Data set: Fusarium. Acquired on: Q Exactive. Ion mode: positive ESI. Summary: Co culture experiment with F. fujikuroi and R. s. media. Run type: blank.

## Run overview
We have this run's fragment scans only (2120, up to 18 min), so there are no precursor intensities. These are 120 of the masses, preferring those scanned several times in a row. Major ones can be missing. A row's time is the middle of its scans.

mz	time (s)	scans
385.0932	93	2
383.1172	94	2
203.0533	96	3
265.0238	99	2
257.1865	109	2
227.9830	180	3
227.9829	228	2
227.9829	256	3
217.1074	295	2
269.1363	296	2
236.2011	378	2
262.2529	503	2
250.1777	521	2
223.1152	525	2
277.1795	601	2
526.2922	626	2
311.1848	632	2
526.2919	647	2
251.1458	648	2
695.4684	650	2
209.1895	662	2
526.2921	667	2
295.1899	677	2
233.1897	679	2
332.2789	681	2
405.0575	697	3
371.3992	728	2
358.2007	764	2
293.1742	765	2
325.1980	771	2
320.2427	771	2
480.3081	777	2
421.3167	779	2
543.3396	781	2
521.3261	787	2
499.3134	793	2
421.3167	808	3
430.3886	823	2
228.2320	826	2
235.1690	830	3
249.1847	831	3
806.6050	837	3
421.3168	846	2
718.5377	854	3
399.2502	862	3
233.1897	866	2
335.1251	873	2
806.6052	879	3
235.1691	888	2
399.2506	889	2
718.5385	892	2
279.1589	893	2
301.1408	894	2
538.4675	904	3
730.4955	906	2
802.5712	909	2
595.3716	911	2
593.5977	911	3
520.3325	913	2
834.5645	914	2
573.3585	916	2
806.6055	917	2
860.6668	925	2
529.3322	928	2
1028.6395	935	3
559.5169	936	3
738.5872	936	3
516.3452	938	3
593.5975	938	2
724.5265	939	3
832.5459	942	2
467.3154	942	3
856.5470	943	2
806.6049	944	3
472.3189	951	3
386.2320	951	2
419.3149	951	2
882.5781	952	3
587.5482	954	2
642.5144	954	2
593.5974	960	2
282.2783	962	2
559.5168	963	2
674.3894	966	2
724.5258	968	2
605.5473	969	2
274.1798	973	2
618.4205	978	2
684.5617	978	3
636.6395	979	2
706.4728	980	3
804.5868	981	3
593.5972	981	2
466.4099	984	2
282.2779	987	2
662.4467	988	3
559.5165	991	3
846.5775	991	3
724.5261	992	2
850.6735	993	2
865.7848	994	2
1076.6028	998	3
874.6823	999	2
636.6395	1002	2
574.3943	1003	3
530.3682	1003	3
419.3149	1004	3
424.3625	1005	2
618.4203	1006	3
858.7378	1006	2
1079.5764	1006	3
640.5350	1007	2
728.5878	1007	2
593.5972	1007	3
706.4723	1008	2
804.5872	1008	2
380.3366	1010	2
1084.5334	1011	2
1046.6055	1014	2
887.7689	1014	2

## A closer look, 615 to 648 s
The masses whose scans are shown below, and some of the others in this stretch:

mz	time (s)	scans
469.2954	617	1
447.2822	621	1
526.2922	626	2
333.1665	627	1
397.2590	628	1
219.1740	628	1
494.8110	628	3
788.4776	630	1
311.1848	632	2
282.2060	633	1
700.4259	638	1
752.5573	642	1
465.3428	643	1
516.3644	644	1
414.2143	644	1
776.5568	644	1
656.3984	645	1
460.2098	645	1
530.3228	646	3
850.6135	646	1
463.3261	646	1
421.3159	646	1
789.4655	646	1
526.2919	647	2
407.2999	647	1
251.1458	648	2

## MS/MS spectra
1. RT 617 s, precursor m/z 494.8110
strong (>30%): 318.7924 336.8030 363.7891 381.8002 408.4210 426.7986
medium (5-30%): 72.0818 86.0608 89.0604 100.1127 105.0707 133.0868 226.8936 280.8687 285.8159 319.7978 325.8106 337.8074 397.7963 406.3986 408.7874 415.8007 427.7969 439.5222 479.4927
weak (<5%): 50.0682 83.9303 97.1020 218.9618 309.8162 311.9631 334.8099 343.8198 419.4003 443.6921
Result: Likely inorganic or metal-containing ion. (p = 0.80)

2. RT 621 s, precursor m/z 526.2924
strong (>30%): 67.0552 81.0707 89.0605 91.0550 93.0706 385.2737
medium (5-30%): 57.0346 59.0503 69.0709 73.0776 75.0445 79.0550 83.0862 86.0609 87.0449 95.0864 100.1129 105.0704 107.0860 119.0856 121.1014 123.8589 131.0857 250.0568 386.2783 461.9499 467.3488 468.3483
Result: lysophosphatidylethanolamine; LPE 22:6; C27H44NO7P; [M+H]+.
Peak formulas, by exact mass: 131.0857: C10H11+; 121.1014: C9H13+; 119.0856: C9H11+; 107.0860: C8H11+; 105.0704: C8H9+; 100.1129: C6H14N+; 95.0864: C7H11+; 93.0706: C7H9+; 91.0550: C7H7+; 87.0449: C4H7O2+; 86.0609: C4H8NO+; 83.0862: C6H11+; 81.0707: C6H9+; 79.0550: C6H7+; 75.0445: C3H7O2+; 69.0709: C5H9+; 67.0552: C5H7+; 59.0503: C3H7O+; 57.0346: C3H5O+

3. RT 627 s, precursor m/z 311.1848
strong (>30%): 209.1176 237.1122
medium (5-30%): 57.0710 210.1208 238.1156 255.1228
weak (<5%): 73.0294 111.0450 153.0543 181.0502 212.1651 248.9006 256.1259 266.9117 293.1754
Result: Likely formula C17H26O5 ([M+H]+, ion C17H27O5+). (p = 0.82).
Peak formulas, by exact mass: 255.1228: C13H19O5+ (loss of C4H8); 237.1122: C13H17O4+ (loss of C4H10O); 209.1176: C12H17O3+; 181.0502: C9H9O4+; 57.0710: C4H9+

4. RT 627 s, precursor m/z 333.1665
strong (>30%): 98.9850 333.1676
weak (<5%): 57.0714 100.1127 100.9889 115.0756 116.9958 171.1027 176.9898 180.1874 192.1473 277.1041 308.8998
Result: Appears at about the same time as scan 3, and together they fit one molecule, C17H26O5, as [M+H]+ there and [M+Na]+ here. So this ion is probably C17H26NaO5+.
Peak formulas, by exact mass: 333.1676: C17H26NaO5+ precursor; 277.1041: C13H18NaO5+ (loss of C4H8)

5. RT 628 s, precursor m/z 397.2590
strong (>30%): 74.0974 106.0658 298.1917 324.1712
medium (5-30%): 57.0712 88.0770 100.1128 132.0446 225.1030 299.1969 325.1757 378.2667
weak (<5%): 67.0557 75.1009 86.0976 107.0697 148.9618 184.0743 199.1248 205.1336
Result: [M+H]+ of C23H32N4O2; best candidate, uncertain: CCCCNC(=O)Nc1ccc(Cc2ccc(NC(=O)NCCCC)cc2)cc1. (p = 0.50). Likely class: Benzene and substituted derivatives.
Chance of each structure for C23H32N4O2 [M+H]+: 50% CCCCNC(=O)Nc1ccc(Cc2ccc(NC(=O)NCCCC)cc2)cc1; 13% CC(C)CNC(=O)Nc1ccc(Cc2ccc(NC(=O)NCC(C)C)cc2)cc1; 37% none of these
Peak formulas, by exact mass: 324.1712: C19H22N3O2+ (loss of C4H11N); 298.1917: C18H24N3O+ (loss of C5H9NO); 225.1030: C14H13N2O+; 205.1336: C12H17N2O+; 132.0446: C8H6NO+; 106.0658: C7H8N+; 100.1128: C6H14N+; 88.0770: C4H10NO+; 74.0974: C4H12N+

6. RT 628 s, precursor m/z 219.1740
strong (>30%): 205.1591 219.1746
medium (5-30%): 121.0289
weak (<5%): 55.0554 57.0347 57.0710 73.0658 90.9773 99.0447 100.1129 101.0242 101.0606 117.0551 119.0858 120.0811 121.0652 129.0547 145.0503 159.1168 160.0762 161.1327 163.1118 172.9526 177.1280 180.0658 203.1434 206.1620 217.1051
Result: Best ion formula, uncertain: C15H23O+. (p = 0.83).
Peak formulas, by exact mass: 219.1746: C15H23O+ precursor; 205.1591: C14H21O+ (loss of CH2); 203.1434: C14H19O+ (loss of CH4); 121.0652: C8H9O+ (loss of C7H14); 119.0858: C9H11+; 73.0658: C4H9O+

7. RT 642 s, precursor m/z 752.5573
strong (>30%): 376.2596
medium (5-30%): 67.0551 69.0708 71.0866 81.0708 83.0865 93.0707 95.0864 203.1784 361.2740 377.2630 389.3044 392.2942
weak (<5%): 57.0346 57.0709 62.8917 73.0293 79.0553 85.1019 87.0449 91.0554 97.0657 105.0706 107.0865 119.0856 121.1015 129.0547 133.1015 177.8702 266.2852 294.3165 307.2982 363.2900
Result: Best ion formula, uncertain: C43H79NO7P+.

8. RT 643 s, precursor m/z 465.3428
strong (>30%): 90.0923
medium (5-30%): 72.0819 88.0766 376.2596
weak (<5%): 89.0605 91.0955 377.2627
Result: Fragments with one fitting formula: 90.0923 C4H12NO+, 88.0766 C4H10NO+. Ranked ion formulas (unconfirmed): C25H45N4O4+, score 0.50. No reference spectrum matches.

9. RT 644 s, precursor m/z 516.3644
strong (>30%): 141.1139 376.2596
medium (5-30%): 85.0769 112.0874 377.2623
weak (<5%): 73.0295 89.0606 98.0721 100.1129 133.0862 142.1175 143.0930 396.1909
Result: Fragments with one fitting formula: 141.1139 C6H13N4+, 112.0874 C5H10N3+, 85.0769 C4H9N2+. Formula: undetermined. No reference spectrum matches.

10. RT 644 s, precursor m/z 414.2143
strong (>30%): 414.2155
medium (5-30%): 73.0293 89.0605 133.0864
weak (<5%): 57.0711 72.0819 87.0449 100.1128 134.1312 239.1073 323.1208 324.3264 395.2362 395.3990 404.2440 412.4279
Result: Fragments with one fitting formula: 133.0864 C6H13O3+, 100.1128 C6H14N+, 89.0605 C4H9O2+, 87.0449 C4H7O2+, 73.0293 C3H5O2+, 72.0819 C4H10N+. Formula: undetermined. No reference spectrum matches.

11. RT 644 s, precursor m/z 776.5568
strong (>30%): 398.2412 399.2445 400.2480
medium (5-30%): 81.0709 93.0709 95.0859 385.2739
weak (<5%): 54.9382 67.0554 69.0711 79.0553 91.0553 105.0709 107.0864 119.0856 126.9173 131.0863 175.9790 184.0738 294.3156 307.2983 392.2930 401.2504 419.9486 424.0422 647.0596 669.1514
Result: Best ion formula, uncertain: C45H79NO7P+.

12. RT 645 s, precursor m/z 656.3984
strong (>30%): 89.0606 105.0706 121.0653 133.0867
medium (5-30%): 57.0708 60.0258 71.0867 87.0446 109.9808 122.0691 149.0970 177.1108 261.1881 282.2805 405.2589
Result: Likely formula C34H54O11 ([M+NH4]+, ion C34H58NO11+). (p = 0.93).
Chance of each structure for C34H54O11 [M+NH4]+: 8% CC(c1ccccc1)c1ccc(OCCOCCOCCOCCOCCOCCOCCOCCOCCOCCO)cc1 (in silico); 3% CC(c1ccccc1)c1ccccc1OCCOCCOCCOCCOCCOCCOCCOCCOCCOCCO (in silico); 89% none of these
Peak formulas, by exact mass: 282.2805: C18H36NO+; 149.0970: C10H13O+; 133.0867: C6H13O3+; 121.0653: C8H9O+; 105.0706: C8H9+; 89.0606: C4H9O2+; 87.0446: C4H7O2+; 71.0867: C5H11+; 57.0708: C4H9+

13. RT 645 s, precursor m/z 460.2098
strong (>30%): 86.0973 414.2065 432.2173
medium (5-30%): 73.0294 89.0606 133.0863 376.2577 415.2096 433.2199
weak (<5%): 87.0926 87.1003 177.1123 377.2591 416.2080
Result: Neutral losses: CO to 432.2173, CH2O2 to 414.2065. Fragments with one fitting formula: 89.0606 C4H9O2+, 86.0973 C5H12N+, 73.0294 C3H5O2+. Formula: undetermined. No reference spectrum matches.

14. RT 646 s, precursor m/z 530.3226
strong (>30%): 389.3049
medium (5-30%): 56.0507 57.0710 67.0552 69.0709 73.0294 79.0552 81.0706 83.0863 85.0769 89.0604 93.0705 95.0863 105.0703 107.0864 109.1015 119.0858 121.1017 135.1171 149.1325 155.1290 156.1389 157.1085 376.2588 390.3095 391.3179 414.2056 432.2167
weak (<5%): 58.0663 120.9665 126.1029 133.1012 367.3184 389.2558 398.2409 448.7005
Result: lysophosphatidylethanolamine; LPE 22:4; C27H48NO7P; [M+H]+. The chain is known only by its carbons and double bonds.
Peak formulas, by exact mass: 432.2167: C20H35NO7P+ (loss of C7H14); 414.2056: C20H33NO6P+; 389.3049: C25H41O3+; 156.1389: C9H18NO+; 149.1325: C11H17+; 135.1171: C10H15+; 133.1012: C10H13+; 121.1017: C9H13+; 119.0858: C9H11+; 109.1015: C8H13+; 107.0864: C8H11+; 105.0703: C8H9+; 95.0863: C7H11+; 93.0705: C7H9+; 83.0863: C6H11+; 81.0706: C6H9+; 79.0552: C6H7+; 73.0294: C3H5O2+; 69.0709: C5H9+; 67.0552: C5H7+; 57.0710: C4H9+

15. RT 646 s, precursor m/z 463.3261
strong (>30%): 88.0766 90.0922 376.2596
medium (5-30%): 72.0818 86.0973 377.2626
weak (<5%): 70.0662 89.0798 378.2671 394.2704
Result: Fragments with one fitting formula: 90.0922 C4H12NO+, 88.0766 C4H10NO+, 86.0973 C5H12N+, 72.0818 C4H10N+. Formula: undetermined. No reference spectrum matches.

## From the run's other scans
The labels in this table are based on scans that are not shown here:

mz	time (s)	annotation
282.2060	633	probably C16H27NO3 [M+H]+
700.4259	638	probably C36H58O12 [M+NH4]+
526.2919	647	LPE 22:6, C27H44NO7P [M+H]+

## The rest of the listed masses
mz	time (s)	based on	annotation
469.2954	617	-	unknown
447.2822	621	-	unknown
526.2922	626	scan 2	LPE 22:6, C27H44NO7P [M+H]+
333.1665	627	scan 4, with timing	probably [M+Na]+ of the molecule that gives 311.1848 (C17H26O5)
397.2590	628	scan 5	tentatively CCCCNC(=O)Nc1ccc(Cc2ccc(NC(=O)NCCCC)cc2)cc1, C23H32N4O2 [M+H]+, usually a lab contaminant
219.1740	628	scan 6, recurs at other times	tentatively C15H23O+ (perhaps background, or a peak's tail)
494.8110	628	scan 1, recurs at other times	probably an inorganic or metal-containing ion (perhaps background, or a peak's tail)
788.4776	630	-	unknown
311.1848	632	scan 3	probably C17H26O5 [M+H]+
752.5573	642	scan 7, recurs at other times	tentatively C43H79NO7P+ (perhaps background, or a peak's tail)
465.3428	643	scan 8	unknown
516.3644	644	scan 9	unknown
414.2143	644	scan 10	unknown
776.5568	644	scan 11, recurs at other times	tentatively C45H79NO7P+ (perhaps background, or a peak's tail)
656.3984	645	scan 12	probably C34H54O11 [M+NH4]+
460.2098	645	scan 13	unknown
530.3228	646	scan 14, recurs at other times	LPE 22:4, C27H48NO7P [M+H]+ (perhaps background, or a peak's tail)
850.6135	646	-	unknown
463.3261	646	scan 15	unknown
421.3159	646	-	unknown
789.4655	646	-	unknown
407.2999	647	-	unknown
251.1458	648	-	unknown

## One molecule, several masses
- At 632 s, 2 masses probably come from one molecule, C17H26O5: 311.1848 [M+H]+ and 333.1665 [M+Na]+.